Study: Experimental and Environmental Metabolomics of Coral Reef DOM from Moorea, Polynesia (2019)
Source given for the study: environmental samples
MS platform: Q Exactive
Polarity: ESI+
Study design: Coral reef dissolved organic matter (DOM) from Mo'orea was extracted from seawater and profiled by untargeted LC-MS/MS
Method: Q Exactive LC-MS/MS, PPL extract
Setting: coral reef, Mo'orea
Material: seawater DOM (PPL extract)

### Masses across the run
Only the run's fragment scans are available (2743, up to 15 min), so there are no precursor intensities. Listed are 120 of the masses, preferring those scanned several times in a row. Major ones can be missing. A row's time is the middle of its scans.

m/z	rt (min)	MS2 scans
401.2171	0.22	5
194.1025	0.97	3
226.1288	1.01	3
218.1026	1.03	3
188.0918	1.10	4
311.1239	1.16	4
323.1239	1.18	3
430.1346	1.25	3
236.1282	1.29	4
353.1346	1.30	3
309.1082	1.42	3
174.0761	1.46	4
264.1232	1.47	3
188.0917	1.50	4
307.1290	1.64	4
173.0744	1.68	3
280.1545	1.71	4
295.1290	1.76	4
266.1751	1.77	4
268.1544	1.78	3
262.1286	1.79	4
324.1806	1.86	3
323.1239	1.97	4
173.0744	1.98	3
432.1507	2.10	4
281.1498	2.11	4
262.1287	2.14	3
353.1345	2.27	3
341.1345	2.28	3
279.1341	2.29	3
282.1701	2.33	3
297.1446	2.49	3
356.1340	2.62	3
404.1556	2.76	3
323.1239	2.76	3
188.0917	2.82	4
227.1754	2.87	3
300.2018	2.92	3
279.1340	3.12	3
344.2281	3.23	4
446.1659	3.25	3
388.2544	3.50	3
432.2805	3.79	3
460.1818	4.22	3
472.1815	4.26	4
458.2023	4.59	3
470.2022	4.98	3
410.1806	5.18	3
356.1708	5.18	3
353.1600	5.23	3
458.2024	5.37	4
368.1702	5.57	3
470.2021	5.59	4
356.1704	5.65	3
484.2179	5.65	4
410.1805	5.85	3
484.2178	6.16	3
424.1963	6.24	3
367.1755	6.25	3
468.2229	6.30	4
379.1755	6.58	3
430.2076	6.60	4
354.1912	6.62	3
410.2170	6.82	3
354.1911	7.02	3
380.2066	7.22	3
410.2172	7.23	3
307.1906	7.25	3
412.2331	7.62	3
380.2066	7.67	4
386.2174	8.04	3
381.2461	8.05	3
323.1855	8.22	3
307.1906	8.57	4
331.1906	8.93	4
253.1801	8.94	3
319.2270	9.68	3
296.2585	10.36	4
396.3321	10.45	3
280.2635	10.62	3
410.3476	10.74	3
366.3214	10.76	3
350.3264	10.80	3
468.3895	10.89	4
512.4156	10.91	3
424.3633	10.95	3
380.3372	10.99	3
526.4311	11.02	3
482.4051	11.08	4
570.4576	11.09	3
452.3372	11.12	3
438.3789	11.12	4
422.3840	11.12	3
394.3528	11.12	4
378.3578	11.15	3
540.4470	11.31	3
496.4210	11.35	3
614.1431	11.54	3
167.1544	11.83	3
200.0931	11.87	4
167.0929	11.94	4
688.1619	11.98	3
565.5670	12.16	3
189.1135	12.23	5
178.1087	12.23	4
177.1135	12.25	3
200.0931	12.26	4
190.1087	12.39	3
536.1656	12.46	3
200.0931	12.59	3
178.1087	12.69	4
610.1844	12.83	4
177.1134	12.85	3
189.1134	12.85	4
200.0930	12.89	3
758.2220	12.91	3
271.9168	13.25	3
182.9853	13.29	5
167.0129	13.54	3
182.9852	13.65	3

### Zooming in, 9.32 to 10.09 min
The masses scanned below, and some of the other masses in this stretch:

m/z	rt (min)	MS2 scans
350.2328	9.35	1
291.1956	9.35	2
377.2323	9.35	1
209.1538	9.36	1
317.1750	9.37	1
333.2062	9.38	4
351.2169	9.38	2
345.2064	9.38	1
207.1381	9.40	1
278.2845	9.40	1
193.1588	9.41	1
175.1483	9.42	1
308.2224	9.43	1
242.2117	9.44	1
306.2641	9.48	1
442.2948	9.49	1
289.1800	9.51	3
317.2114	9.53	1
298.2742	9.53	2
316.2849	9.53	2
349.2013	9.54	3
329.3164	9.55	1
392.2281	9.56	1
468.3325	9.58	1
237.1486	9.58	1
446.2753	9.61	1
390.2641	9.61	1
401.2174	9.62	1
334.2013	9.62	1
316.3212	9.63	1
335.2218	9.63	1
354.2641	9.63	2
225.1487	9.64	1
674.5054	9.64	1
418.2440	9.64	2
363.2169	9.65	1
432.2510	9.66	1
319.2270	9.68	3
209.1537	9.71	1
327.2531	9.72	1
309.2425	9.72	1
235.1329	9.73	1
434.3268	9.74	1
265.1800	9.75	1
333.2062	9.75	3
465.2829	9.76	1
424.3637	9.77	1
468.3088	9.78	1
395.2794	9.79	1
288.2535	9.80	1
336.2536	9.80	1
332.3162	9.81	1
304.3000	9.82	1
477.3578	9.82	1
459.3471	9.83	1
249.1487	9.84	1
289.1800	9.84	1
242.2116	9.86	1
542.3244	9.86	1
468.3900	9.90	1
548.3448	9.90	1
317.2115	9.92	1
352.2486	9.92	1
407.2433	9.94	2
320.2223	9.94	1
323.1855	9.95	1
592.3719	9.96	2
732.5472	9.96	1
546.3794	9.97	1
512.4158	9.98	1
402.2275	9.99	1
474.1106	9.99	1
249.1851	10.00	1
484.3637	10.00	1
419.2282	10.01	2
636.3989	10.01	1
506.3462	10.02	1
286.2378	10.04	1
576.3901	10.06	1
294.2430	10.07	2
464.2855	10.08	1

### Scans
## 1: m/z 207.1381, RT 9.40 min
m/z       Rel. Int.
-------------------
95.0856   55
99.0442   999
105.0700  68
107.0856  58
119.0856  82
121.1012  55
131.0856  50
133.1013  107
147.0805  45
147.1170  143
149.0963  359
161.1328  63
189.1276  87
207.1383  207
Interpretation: The ion is C13H19O2+. (p = 0.99).
Annotated peaks:
  95.0856 C7H11+
  99.0442 C5H7O2+
  105.0700 C8H9+
  107.0856 C8H11+
  119.0856 C9H11+ loss of C4H8O2
  121.1012 C9H13+ loss of C4H6O2
  131.0856 C10H11+ loss of C3H8O2
  133.1013 C10H13+ loss of C3H6O2
  147.0805 C10H11O+ loss of C3H8O
  147.1170 C11H15+ loss of C2H4O2
  149.0963 C10H13O+ loss of C3H6O
  161.1328 C12H17+ loss of CH2O2
  189.1276 C13H17O+ loss of H2O
  207.1383 C13H19O2+ (precursor)

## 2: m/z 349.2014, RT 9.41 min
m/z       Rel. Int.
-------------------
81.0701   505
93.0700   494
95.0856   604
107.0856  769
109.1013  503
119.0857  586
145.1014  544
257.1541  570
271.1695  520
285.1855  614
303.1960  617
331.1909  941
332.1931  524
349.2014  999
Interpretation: Likely formula C20H28O5 ([M+H]+, ion C20H29O5+). (p = 0.83).
Annotated peaks:
  81.0701 C6H9+
  93.0700 C7H9+
  95.0856 C7H11+
  107.0856 C8H11+
  109.1013 C8H13+
  119.0857 C9H11+
  257.1541 C17H21O2+ loss of C3H8O3
  271.1695 C18H23O2+ loss of C2H6O3
  285.1855 C19H25O2+ loss of CH2O2 + H2O
  303.1960 C19H27O3+ loss of CH2O2
  331.1909 C20H27O4+ loss of H2O
  349.2014 C20H29O5+ (precursor)

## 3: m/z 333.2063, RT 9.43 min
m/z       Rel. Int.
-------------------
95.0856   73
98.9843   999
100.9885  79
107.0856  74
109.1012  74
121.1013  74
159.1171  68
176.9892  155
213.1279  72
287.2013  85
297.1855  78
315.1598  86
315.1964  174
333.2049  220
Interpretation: The ion is C20H29O4+. Much of the strong signal is not assigned to this ion.

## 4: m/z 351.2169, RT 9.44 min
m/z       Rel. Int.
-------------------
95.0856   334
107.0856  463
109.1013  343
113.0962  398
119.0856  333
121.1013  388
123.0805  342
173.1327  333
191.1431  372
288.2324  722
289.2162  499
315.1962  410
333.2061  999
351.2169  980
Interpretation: Likely formula C20H30O5 ([M+H]+, ion C20H31O5+). (p = 0.84).
Annotated peaks:
  95.0856 C7H11+
  107.0856 C8H11+
  109.1013 C8H13+
  113.0962 C7H13O+
  119.0856 C9H11+
  121.1013 C9H13+
  123.0805 C8H11O+
  173.1327 C13H17+
  191.1431 C13H19O+
  289.2162 C19H29O2+ loss of CH2O3
  315.1962 C20H27O3+ loss of 2 H2O
  333.2061 C20H29O4+ loss of H2O
  351.2169 C20H31O5+ (precursor)
Ranked candidates for C20H30O5 [M+H]+:
  CC1C2=CC(=O)OC2(O)CC2C1C(O)CC1C(C)(CO)CCCC21C, p=0.50
  CC1=CC2OC(=O)C(C)=C2CCC(C)(O)C2CCC(C)(O)C(CC1)O2, p=0.03
  other, p=0.47

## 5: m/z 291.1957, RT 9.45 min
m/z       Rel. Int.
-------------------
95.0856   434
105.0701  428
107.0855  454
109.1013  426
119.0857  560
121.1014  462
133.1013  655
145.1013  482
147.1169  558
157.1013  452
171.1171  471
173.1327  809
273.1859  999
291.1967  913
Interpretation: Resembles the [M+H]+ spectrum of parthenolide (C=C1C(=O)OC2C1CCC(C)=CCCC1(C)OC21, m/z 249.1485); the precursor differs by +C3H6. That gives C18H26O3 ([M+H]+). The scaffold is a hypothesis.
Annotated peaks:
  95.0856 C7H11+
  105.0701 C8H9+
  107.0855 C8H11+
  109.1013 C8H13+
  119.0857 C9H11+
  121.1014 C9H13+
  133.1013 C10H13+
  147.1169 C11H15+
  157.1013 C12H13+
  171.1171 C13H15+
  173.1327 C13H17+
  273.1859 C18H25O2+ loss of H2O
  291.1967 C18H27O3+ (precursor)

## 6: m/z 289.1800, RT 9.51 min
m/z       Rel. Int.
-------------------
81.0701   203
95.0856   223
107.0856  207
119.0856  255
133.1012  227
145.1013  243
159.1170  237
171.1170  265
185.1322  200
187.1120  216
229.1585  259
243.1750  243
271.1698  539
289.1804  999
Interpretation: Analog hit: 3,8,12,16-tetramethyl-7,18-dioxatricyclo[13.3.0.06,8]octadeca-2,11,15-trien-17-one | CC1=CCCC2(C)OC2CCC(C)=CC2OC(=O)C(C)=C2CC1 | [M+H]+ | delta -28.0313 | -C2H4. Formula C18H24O3, [M+H]+. Treat the relationship as a lead only.
Annotated peaks:
  81.0701 C6H9+
  95.0856 C7H11+
  107.0856 C8H11+
  119.0856 C9H11+
  133.1012 C10H13+
  159.1170 C12H15+
  171.1170 C13H15+
  185.1322 C14H17+
  229.1585 C16H21O+ loss of C2H4O2
  243.1750 C17H23O+ loss of CH2O2
  271.1698 C18H23O2+ loss of H2O
  289.1804 C18H25O3+ (precursor)

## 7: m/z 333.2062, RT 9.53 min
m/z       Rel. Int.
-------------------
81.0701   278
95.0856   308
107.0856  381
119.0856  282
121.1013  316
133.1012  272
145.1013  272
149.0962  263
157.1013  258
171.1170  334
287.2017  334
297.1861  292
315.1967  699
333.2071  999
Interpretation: The ion is C20H29O4+. (p = 1.00).
Annotated peaks:
  81.0701 C6H9+
  95.0856 C7H11+
  107.0856 C8H11+
  119.0856 C9H11+
  121.1013 C9H13+
  133.1012 C10H13+
  149.0962 C10H13O+
  157.1013 C12H13+
  171.1170 C13H15+
  287.2017 C19H27O2+ loss of CH2O2
  297.1861 C20H25O2+ loss of 2 H2O
  315.1967 C20H27O3+ loss of H2O
  333.2071 C20H29O4+ (precursor)

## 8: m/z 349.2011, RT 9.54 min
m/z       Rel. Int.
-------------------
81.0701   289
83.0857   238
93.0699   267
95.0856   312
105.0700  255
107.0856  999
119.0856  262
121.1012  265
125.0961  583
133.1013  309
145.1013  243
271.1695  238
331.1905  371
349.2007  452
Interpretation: The ion is C20H29O5+. (p = 1.00).
Annotated peaks:
  81.0701 C6H9+
  83.0857 C6H11+
  93.0699 C7H9+
  95.0856 C7H11+
  105.0700 C8H9+
  107.0856 C8H11+
  119.0856 C9H11+
  121.1012 C9H13+
  125.0961 C8H13O+
  133.1013 C10H13+
  271.1695 C18H23O2+ loss of C2H6O3
  331.1905 C20H27O4+ loss of H2O
  349.2007 C20H29O5+ (precursor)

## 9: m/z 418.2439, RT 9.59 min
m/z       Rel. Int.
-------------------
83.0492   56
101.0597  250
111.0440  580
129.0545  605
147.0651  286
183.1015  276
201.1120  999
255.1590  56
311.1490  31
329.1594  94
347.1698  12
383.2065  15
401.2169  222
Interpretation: The ion is C20H36NO8+. (p = 1.00).
Annotated peaks:
  83.0492 C5H7O+
  101.0597 C5H9O2+
  111.0440 C6H7O2+
  129.0545 C6H9O3+
  147.0651 C6H11O4+
  183.1015 C10H15O3+
  201.1120 C10H17O4+
  255.1590 C14H23O4+
  329.1594 C16H25O7+ loss of C4H11NO
  401.2169 C20H33O8+ loss of NH3

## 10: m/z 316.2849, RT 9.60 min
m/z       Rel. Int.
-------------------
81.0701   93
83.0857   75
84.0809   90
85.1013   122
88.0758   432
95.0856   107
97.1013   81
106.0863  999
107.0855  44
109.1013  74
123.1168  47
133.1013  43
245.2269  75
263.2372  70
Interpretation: Level 3: related to the [M+H]+ ion of Thr-C14:0, CCCCCCCCCCCCCC(=O)NC(C(=O)O)C(C)O, with +H2 -O (-13.9793 Da). Likely C18H37NO3, observed as [M+H]+. The scaffold is a hypothesis.
Annotated peaks:
  81.0701 C6H9+
  85.1013 C6H13+
  88.0758 C4H10NO+
  95.0856 C7H11+
  97.1013 C7H13+
  106.0863 C4H12NO2+
  107.0855 C8H11+
  109.1013 C8H13+
  123.1168 C9H15+

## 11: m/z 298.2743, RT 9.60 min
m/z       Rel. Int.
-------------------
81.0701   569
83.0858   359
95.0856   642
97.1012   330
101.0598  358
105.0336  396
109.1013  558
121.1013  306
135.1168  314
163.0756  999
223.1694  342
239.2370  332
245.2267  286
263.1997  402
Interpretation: Appears at about the same time as scan 10, and together they fit one molecule, C18H37NO3, as [M+H]+ there and [M+H-H2O]+ here. That would make the ion C18H36NO2+.
Annotated peaks:
  81.0701 C6H9+
  83.0858 C6H11+
  95.0856 C7H11+
  97.1012 C7H13+
  101.0598 C5H9O2+
  109.1013 C8H13+
  121.1013 C9H13+
  135.1168 C10H15+
  239.2370 C16H31O+ loss of C2H5NO
  245.2267 C18H29+ loss of 2 H2O + NH3

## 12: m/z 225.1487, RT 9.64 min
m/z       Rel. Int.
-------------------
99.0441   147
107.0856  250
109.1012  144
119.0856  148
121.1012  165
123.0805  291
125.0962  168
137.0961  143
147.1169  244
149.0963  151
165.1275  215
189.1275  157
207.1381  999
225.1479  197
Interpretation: Likely formula C13H20O3 ([M+H]+, ion C13H21O3+). (p = 0.94).
Annotated peaks:
  99.0441 C5H7O2+
  107.0856 C8H11+
  109.1012 C8H13+
  119.0856 C9H11+
  121.1012 C9H13+
  123.0805 C8H11O+
  125.0962 C8H13O+
  137.0961 C9H13O+ loss of C4H8O2
  147.1169 C11H15+ loss of C2H6O3
  149.0963 C10H13O+ loss of C3H8O2
  165.1275 C11H17O+ loss of C2H4O2
  189.1275 C13H17O+ loss of 2 H2O
  207.1381 C13H19O2+ loss of H2O
  225.1479 C13H21O3+ (precursor)

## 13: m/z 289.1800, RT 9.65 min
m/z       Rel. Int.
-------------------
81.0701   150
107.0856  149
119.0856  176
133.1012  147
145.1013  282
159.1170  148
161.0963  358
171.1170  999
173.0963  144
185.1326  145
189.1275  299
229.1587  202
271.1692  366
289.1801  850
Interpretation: The ion is C18H25O3+. (p = 1.00).
Annotated peaks:
  81.0701 C6H9+
  107.0856 C8H11+
  119.0856 C9H11+
  133.1012 C10H13+
  159.1170 C12H15+
  161.0963 C11H13O+
  171.1170 C13H15+
  173.0963 C12H13O+
  185.1326 C14H17+
  189.1275 C13H17O+
  229.1587 C16H21O+ loss of C2H4O2
  271.1692 C18H23O2+ loss of H2O
  289.1801 C18H25O3+ (precursor)

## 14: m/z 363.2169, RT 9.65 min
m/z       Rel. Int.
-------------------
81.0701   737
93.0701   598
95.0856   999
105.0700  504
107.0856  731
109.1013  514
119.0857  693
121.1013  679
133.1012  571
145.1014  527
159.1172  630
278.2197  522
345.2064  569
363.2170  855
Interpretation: Likely formula C21H30O5 ([M+H]+, ion C21H31O5+). (p = 0.86).
Annotated peaks:
  81.0701 C6H9+
  93.0701 C7H9+
  95.0856 C7H11+
  105.0700 C8H9+
  107.0856 C8H11+
  109.1013 C8H13+
  119.0857 C9H11+
  121.1013 C9H13+
  133.1012 C10H13+
  159.1172 C12H15+
  345.2064 C21H29O4+ loss of H2O
  363.2170 C21H31O5+ (precursor)

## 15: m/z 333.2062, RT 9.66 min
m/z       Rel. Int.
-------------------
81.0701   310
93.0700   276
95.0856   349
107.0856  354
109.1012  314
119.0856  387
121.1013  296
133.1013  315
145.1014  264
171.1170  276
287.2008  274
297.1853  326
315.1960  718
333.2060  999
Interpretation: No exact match. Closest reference: 12,15-dihydroxy-7-methyl-8-oxabicyclo[11.3.0]hexadeca-2,10-dien-9-one, CC1CCCC=CC2CC(O)CC2C(O)C=CC(=O)O1 ([M+H-H2O]+ 263.1642), shifted by +70.0419 (+C4H6O). Ion formula C20H29O4+. The formula is firmer than the structure.
Annotated peaks:
  81.0701 C6H9+
  93.0700 C7H9+
  95.0856 C7H11+
  107.0856 C8H11+
  109.1012 C8H13+
  119.0856 C9H11+
  121.1013 C9H13+
  133.1013 C10H13+
  171.1170 C13H15+
  287.2008 C19H27O2+ loss of CH2O2
  297.1853 C20H25O2+ loss of 2 H2O
  315.1960 C20H27O3+ loss of H2O
  333.2060 C20H29O4+ (precursor)

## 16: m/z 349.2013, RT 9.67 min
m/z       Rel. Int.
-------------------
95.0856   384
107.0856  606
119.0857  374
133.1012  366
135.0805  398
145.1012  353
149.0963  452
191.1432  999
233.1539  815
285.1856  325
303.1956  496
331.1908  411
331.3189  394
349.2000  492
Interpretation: The ion is C20H29O5+. (p = 1.00).
Annotated peaks:
  95.0856 C7H11+
  107.0856 C8H11+
  119.0857 C9H11+
  133.1012 C10H13+
  135.0805 C9H11O+
  149.0963 C10H13O+
  191.1432 C13H19O+
  233.1539 C15H21O2+
  285.1856 C19H25O2+ loss of CH2O2 + H2O
  303.1956 C19H27O3+ loss of CH2O2
  331.1908 C20H27O4+ loss of H2O
  349.2000 C20H29O5+ (precursor)

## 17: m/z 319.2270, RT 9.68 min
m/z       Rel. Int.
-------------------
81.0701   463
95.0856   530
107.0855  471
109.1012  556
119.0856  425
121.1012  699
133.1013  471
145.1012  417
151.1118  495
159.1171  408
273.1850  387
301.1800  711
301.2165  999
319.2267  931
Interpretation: The ion is C20H31O3+. (p = 1.00).
Annotated peaks:
  81.0701 C6H9+
  95.0856 C7H11+
  107.0855 C8H11+
  109.1012 C8H13+
  119.0856 C9H11+
  121.1012 C9H13+
  133.1013 C10H13+
  151.1118 C10H15O+
  159.1171 C12H15+
  273.1850 C18H25O2+ loss of C2H6O
  301.2165 C20H29O2+ loss of H2O
  319.2267 C20H31O3+ (precursor)

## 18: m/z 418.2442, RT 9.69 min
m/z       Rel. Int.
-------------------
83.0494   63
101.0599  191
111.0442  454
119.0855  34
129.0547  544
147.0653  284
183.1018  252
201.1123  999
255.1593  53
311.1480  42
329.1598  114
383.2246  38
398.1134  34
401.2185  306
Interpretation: The ion is C20H36NO8+. (p = 1.00).
Annotated peaks:
  83.0494 C5H7O+
  101.0599 C5H9O2+
  111.0442 C6H7O2+
  129.0547 C6H9O3+
  147.0653 C6H11O4+
  183.1018 C10H15O3+
  201.1123 C10H17O4+
  255.1593 C14H23O4+
  329.1598 C16H25O7+ loss of C4H11NO
  401.2185 C20H33O8+ loss of NH3

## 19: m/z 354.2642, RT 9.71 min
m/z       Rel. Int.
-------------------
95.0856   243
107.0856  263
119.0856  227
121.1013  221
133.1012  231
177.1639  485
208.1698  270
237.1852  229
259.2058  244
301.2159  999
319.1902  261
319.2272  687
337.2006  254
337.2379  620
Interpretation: The ion is C20H36NO4+. (p = 1.00).
Annotated peaks:
  95.0856 C7H11+
  107.0856 C8H11+
  119.0856 C9H11+
  121.1013 C9H13+
  133.1012 C10H13+
  177.1639 C13H21+
  208.1698 C13H22NO+
  237.1852 C15H25O2+
  259.2058 C18H27O+
  301.2159 C20H29O2+ loss of 2 H2O + NH3
  319.2272 C20H31O3+ loss of H2O + NH3
  337.2379 C20H33O4+ loss of NH3

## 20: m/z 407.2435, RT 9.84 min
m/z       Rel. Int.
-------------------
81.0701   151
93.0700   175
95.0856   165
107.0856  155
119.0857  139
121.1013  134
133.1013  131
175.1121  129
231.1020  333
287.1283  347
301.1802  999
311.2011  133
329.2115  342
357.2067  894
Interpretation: Likely formula C23H34O6 ([M+H]+, ion C23H35O6+). (p = 0.90).
Annotated peaks:
  81.0701 C6H9+
  93.0700 C7H9+
  95.0856 C7H11+
  107.0856 C8H11+
  119.0857 C9H11+
  121.1013 C9H13+
  133.1013 C10H13+
  175.1121 C12H15O+
  231.1020 C14H15O3+
  301.1802 C19H25O3+
  311.2011 C21H27O2+
  329.2115 C21H29O3+ loss of C2H6O3
  357.2067 C22H29O4+

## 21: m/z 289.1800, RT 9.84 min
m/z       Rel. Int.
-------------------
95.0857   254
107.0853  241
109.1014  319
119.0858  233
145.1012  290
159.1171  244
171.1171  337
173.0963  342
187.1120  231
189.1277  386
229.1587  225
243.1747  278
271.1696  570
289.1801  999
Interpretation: The ion is C18H25O3+. (p = 1.00).
Annotated peaks:
  95.0857 C7H11+
  107.0853 C8H11+
  109.1014 C8H13+
  119.0858 C9H11+
  159.1171 C12H15+
  171.1171 C13H15+
  173.0963 C12H13O+
  187.1120 C13H15O+
  189.1277 C13H17O+
  229.1587 C16H21O+ loss of C2H4O2
  243.1747 C17H23O+ loss of CH2O2
  271.1696 C18H23O2+ loss of H2O
  289.1801 C18H25O3+ (precursor)

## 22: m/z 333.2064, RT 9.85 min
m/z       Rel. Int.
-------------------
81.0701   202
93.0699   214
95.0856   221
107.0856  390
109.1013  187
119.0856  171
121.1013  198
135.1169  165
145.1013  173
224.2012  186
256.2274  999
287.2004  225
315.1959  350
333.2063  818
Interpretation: The ion is C20H29O4+. (p = 1.00).
Annotated peaks:
  81.0701 C6H9+
  93.0699 C7H9+
  95.0856 C7H11+
  107.0856 C8H11+
  109.1013 C8H13+
  119.0856 C9H11+
  121.1013 C9H13+
  135.1169 C10H15+
  287.2004 C19H27O2+ loss of CH2O2
  315.1959 C20H27O3+ loss of H2O
  333.2063 C20H29O4+ (precursor)

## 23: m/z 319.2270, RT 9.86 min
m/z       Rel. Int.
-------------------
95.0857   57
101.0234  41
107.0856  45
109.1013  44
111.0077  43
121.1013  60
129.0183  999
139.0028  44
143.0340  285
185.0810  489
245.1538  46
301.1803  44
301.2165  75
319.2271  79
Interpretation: The ion is C20H31O3+. This scan alone may not settle the call. Much of the strong signal is not assigned to this ion.

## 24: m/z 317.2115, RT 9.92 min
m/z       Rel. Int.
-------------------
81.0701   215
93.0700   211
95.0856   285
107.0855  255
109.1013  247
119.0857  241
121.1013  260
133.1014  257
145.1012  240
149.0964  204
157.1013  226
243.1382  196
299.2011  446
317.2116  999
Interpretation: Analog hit: 11-Ketotestosterone | CC12CCC(=O)C=C1CCC1C2C(=O)CC2(C)C(O)CCC12 | [M+H]+ | delta +14.0157 | +CH2. Formula C20H28O3, [M+H]+. The formula is firmer than the structure.
Annotated peaks:
  81.0701 C6H9+
  93.0700 C7H9+
  95.0856 C7H11+
  107.0855 C8H11+
  109.1013 C8H13+
  119.0857 C9H11+
  121.1013 C9H13+
  133.1014 C10H13+
  149.0964 C10H13O+
  157.1013 C12H13+
  243.1382 C16H19O2+ loss of C4H10O
  317.2116 C20H29O3+ (precursor)

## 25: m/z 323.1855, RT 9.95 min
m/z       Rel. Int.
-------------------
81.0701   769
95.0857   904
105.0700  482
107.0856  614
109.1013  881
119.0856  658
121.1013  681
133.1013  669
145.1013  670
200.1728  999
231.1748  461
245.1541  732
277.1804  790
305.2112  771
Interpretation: Best ion formula, uncertain: C18H27O5+. (p = 0.88).
Annotated peaks:
  81.0701 C6H9+
  95.0857 C7H11+
  105.0700 C8H9+
  107.0856 C8H11+
  109.1013 C8H13+
  119.0856 C9H11+
  121.1013 C9H13+
  133.1013 C10H13+
  231.1748 C16H23O+ loss of C2H4O4
  245.1541 C16H21O2+ loss of C2H6O3
  277.1804 C17H25O3+ loss of CH2O2

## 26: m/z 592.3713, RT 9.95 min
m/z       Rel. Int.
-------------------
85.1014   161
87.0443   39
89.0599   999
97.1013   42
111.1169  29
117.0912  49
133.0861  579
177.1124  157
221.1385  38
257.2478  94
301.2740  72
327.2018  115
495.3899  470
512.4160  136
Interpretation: [M+NH4]+ of C26H54O11S; a weak lead is CCCCCCCCCCCCOCCOCCOCCOCCOCCOCCOCCOS(=O)(=O)O or something close to it. (p = 0.57). Class: Organic sulfuric acids and derivatives.
Annotated peaks:
  85.1014 C6H13+
  89.0599 C4H9O2+
  97.1013 C7H13+
  117.0912 C6H13O2+
  133.0861 C6H13O3+
  177.1124 C8H17O4+
  257.2478 C16H33O2+
  301.2740 C18H37O3+
  327.2018 C14H31O8+
  495.3899 C26H55O8+ loss of H3NO3S

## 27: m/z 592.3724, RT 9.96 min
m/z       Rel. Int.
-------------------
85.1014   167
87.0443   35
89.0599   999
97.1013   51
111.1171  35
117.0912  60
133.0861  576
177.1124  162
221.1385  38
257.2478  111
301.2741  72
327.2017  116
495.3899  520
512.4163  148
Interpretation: [M+NH4]+ of C26H54O11S; a weak lead is CCCCCCCCCCCCOCCOCCOCCOCCOCCOCCOCCOS(=O)(=O)O or something close to it. (p = 0.57). Class: Organic sulfuric acids and derivatives.
Annotated peaks:
  85.1014 C6H13+
  89.0599 C4H9O2+
  97.1013 C7H13+
  117.0912 C6H13O2+
  133.0861 C6H13O3+
  177.1124 C8H17O4+
  257.2478 C16H33O2+
  301.2741 C18H37O3+
  327.2017 C14H31O8+
  495.3899 C26H55O8+ loss of H3NO3S

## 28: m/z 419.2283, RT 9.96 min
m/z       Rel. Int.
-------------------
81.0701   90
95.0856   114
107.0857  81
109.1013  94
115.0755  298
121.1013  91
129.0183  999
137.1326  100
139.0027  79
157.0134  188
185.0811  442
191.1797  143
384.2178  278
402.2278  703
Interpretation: Likely formula C20H34O9 ([M+H]+, ion C20H35O9+). (p = 0.94). Class: Carboxylic acids and derivatives.
Annotated peaks:
  81.0701 C6H9+
  95.0856 C7H11+
  107.0857 C8H11+
  109.1013 C8H13+
  115.0755 C6H11O2+
  121.1013 C9H13+
  129.0183 C5H5O4+
  137.1326 C10H17+
  157.0134 C6H5O5+
  185.0811 C9H13O4+
  191.1797 C14H23+
Ranked candidates for C20H34O9 [M+H]+:
  CCCCOC(=O)COC(=O)CC(O)(CC(=O)OCCCC)C(=O)OCCCC, p=0.09
  CCCCOC(=O)COC(=O)C(O)(CC(=O)OCCCC)CC(=O)OCCCC, p=0.07
  other, p=0.84

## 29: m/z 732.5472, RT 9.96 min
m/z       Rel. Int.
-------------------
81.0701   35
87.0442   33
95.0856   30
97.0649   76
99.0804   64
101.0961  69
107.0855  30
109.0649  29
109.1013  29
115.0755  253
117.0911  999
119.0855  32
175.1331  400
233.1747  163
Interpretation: [M+NH4]+ of C36H74O13; best candidate, uncertain: PPG (12), CC(O)COC(C)COC(C)COC(C)COC(C)COC(C)COC(C)COC(C)COC(C)COC(C)COC(C)COC(C)CO. (p = 0.67). Class: Organooxygen compounds.
Annotated peaks:
  97.0649 C6H9O+
  99.0804 C6H11O+
  101.0961 C6H13O+
  115.0755 C6H11O2+
  117.0911 C6H13O2+
  175.1331 C9H19O3+
  233.1747 C12H25O4+
Ranked candidates for C36H74O13 [M+NH4]+:
  PPG (12), CC(O)COC(C)COC(C)COC(C)COC(C)COC(C)COC(C)COC(C)COC(C)COC(C)COC(C)COC(C)CO, p=0.67
  OCCCOCCCOCCCOCCCOCCCOCCCOCCCOCCCOCCCOCCCOCCCOCCCO, p=0.05
  other, p=0.28

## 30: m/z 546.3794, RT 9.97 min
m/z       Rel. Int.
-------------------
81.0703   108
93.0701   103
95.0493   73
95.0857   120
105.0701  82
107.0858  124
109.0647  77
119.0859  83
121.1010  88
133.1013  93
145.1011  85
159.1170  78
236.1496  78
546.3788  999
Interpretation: [M+H]+ of LDGTS 22:6, C32H51NO6 (rule-based lipid annotation).
Annotated peaks:
  81.0703 C6H9+
  93.0701 C7H9+
  95.0493 C6H7O+
  95.0857 C7H11+
  105.0701 C8H9+
  107.0858 C8H11+
  109.0647 C7H9O+
  119.0859 C9H11+
  121.1010 C9H13+
  133.1013 C10H13+
  159.1170 C12H15+
  236.1496 C10H22NO5+
  546.3788 C32H52NO6+ (precursor)

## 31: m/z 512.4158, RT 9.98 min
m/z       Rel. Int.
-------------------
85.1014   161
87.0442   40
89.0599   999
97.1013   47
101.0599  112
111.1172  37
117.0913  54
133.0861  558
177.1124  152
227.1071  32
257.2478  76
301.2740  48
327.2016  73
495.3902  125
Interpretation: [M+NH4]+ of C26H54O8; a weak lead is Dodecylheptaglycol, CCCCCCCCCCCCOCCOCCOCCOCCOCCOCCOCCO or something close to it. (p = 0.69). Class: Organooxygen compounds.
Annotated peaks:
  85.1014 C6H13+
  87.0442 C4H7O2+
  89.0599 C4H9O2+
  97.1013 C7H13+
  101.0599 C5H9O2+
  117.0913 C6H13O2+
  133.0861 C6H13O3+
  177.1124 C8H17O4+
  257.2478 C16H33O2+
  327.2016 C14H31O8+
  495.3902 C26H55O8+ loss of NH3

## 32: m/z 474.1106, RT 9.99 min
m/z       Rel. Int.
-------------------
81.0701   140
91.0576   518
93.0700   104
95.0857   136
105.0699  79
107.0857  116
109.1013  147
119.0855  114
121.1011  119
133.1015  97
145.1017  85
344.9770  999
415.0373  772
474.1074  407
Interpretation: Losses from the precursor: C3H9N to 415.0373. Small ions: 133.1015 C10H13+, 121.1011 C9H13+, 119.0855 C9H11+, 109.1013 C8H13+, 107.0857 C8H11+, 105.0699 C8H9+, 95.0857 C7H11+, 93.0700 C7H9+, 81.0701 C6H9+.

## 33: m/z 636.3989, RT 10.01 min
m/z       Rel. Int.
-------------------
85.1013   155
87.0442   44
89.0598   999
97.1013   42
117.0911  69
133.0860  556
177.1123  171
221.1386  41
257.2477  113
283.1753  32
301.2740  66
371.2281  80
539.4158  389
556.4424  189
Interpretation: [M+NH4]+ of C28H58O12S; probably CCCCCCCCCCCCOCCOCCOCCOCCOCCOCCOCCOCCOS(=O)(=O)O or a near isomer. (p = 0.72). Class: Organic sulfuric acids and derivatives.
Annotated peaks:
  85.1013 C6H13+
  87.0442 C4H7O2+
  89.0598 C4H9O2+
  97.1013 C7H13+
  117.0911 C6H13O2+
  133.0860 C6H13O3+
  177.1123 C8H17O4+
  221.1386 C10H21O5+
  257.2477 C16H33O2+
  301.2740 C18H37O3+
  371.2281 C16H35O9+
  539.4158 C28H59O9+ loss of H3NO3S

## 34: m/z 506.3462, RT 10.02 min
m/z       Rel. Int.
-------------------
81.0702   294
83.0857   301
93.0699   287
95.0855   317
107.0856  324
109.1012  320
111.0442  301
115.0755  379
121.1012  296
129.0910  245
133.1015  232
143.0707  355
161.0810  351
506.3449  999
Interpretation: Best ion formula, uncertain: C27H49NNaO6+. Another ion of the same compound would help confirm this. (p = 0.87).
Annotated peaks:
  81.0702 C6H9+
  83.0857 C6H11+
  93.0699 C7H9+
  95.0855 C7H11+
  107.0856 C8H11+
  109.1012 C8H13+
  111.0442 C6H7O2+
  115.0755 C6H11O2+
  121.1012 C9H13+
  129.0910 C7H13O2+
  133.1015 C10H13+
  143.0707 C7H11O3+
  161.0810 C7H13O4+
  506.3449 C27H49NNaO6+ (precursor)

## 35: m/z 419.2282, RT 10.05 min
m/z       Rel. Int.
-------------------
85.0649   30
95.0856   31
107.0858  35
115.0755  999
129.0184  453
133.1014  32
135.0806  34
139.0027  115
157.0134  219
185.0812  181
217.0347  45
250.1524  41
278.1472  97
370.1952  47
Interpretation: [M+H]+ of C20H34O9; a weak lead is CCCCOC(=O)COC(=O)CC(O)(CC(=O)OCCCC)C(=O)OCCCC or something close to it. (p = 0.51). Class: Carboxylic acids and derivatives.
Annotated peaks:
  115.0755 C6H11O2+
  129.0184 C5H5O4+
  157.0134 C6H5O5+
  185.0812 C9H13O4+
  217.0347 C8H9O7+

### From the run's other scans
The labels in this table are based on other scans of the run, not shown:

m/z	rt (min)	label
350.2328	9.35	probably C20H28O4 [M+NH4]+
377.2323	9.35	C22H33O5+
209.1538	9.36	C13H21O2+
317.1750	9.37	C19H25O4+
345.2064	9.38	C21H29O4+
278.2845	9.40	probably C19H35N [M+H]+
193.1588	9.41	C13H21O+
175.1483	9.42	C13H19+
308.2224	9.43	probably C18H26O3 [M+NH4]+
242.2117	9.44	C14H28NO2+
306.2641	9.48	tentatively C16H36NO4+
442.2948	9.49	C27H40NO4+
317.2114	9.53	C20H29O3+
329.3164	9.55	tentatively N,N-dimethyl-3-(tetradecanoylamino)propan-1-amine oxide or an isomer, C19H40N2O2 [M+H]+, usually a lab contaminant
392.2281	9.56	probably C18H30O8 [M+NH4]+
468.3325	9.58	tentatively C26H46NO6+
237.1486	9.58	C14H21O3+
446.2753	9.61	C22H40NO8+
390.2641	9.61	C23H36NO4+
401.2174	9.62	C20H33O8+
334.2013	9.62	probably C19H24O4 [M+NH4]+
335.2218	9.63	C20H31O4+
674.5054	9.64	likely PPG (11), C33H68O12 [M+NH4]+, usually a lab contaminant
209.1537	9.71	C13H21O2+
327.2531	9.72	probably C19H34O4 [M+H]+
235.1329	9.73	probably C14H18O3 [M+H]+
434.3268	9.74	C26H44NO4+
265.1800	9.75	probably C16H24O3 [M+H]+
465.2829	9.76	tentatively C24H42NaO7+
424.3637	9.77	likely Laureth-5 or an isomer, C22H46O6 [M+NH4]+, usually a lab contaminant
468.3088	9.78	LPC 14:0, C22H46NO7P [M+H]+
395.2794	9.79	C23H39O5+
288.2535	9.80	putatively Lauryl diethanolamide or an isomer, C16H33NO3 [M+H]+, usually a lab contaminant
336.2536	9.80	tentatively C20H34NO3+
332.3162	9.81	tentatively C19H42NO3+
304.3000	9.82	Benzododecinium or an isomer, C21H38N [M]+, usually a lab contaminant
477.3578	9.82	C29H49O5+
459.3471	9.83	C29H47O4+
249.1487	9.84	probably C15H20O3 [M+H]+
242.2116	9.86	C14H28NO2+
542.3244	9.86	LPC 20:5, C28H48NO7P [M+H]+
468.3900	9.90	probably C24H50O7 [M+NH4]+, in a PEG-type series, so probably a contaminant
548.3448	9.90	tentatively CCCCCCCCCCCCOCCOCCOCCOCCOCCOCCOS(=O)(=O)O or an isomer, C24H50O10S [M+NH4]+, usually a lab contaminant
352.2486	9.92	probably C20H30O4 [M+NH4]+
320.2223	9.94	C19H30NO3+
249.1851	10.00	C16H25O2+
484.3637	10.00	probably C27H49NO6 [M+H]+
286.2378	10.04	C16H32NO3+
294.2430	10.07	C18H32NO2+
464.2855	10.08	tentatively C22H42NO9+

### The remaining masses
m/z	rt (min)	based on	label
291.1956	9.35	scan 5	probably C18H26O3 [M+H]+
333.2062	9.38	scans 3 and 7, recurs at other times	probably C20H29O4+ (the spectrum may be mixed) (perhaps background, or a peak's tail)
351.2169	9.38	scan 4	probably C20H30O5 [M+H]+
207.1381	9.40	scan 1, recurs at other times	C13H19O2+ (perhaps background, or a peak's tail)
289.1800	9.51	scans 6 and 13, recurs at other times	probably C18H24O3 [M+H]+ (perhaps background, or a peak's tail)
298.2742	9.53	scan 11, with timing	probably [M+H-H2O]+ of the molecule that gives 316.2849 (C18H37NO3)
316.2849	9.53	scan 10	probably C18H37NO3 [M+H]+
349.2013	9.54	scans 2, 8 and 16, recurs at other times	probably C20H28O5 [M+H]+ (perhaps background, or a peak's tail)
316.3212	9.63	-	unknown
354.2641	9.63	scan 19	C20H36NO4+
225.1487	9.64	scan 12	probably C13H20O3 [M+H]+
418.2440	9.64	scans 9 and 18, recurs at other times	C20H36NO8+ (perhaps background, or a peak's tail)
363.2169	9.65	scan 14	probably C21H30O5 [M+H]+
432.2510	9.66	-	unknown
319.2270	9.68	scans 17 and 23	C20H31O3+
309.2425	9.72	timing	probably [M+H-H2O]+ of the molecule that gives 327.2531 (C19H34O4)
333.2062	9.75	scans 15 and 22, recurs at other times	C20H29O4+ (perhaps background, or a peak's tail)
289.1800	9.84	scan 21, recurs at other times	C18H25O3+ (perhaps background, or a peak's tail)
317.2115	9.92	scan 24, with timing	probably [M+H-H2O]+ of the molecule that gives 352.2486 (C20H30O4)
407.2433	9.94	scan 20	probably C23H34O6 [M+H]+
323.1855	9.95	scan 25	tentatively C18H27O5+
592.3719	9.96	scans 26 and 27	tentatively CCCCCCCCCCCCOCCOCCOCCOCCOCCOCCOCCOS(=O)(=O)O or an isomer, C26H54O11S [M+NH4]+, usually a lab contaminant
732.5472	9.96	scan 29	tentatively PPG (12), C36H74O13 [M+NH4]+, usually a lab contaminant
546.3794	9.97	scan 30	LDGTS 22:6, C32H51NO6 [M+H]+
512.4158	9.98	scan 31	tentatively Dodecylheptaglycol or an isomer, C26H54O8 [M+NH4]+, usually a lab contaminant
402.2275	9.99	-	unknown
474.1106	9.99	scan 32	unknown
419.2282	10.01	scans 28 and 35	tentatively CCCCOC(=O)COC(=O)CC(O)(CC(=O)OCCCC)C(=O)OCCCC or an isomer, C20H34O9 [M+H]+, usually a lab contaminant
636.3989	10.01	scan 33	likely CCCCCCCCCCCCOCCOCCOCCOCCOCCOCCOCCOCCOS(=O)(=O)O or an isomer, C28H58O12S [M+NH4]+, usually a lab contaminant
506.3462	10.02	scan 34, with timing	probably [M+Na]+ of the molecule that gives 484.3637 (C27H49NO6)
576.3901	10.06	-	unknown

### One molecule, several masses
- At 9.53 min, 2 masses probably come from one molecule, C18H37NO3: 316.2849 [M+H]+ and 298.2742 [M+H-H2O]+.
- At 9.72 min, 2 masses probably come from one molecule, C19H34O4: 327.2531 [M+H]+ and 309.2425 [M+H-H2O]+.
- At 9.92 min, 2 masses probably come from one molecule, C20H30O4: 352.2486 [M+NH4]+ and 317.2115 [M+H-H2O]+.
- At 10.00 min, 2 masses probably come from one molecule, C27H49NO6: 484.3637 [M+H]+ and 506.3462 [M+Na]+.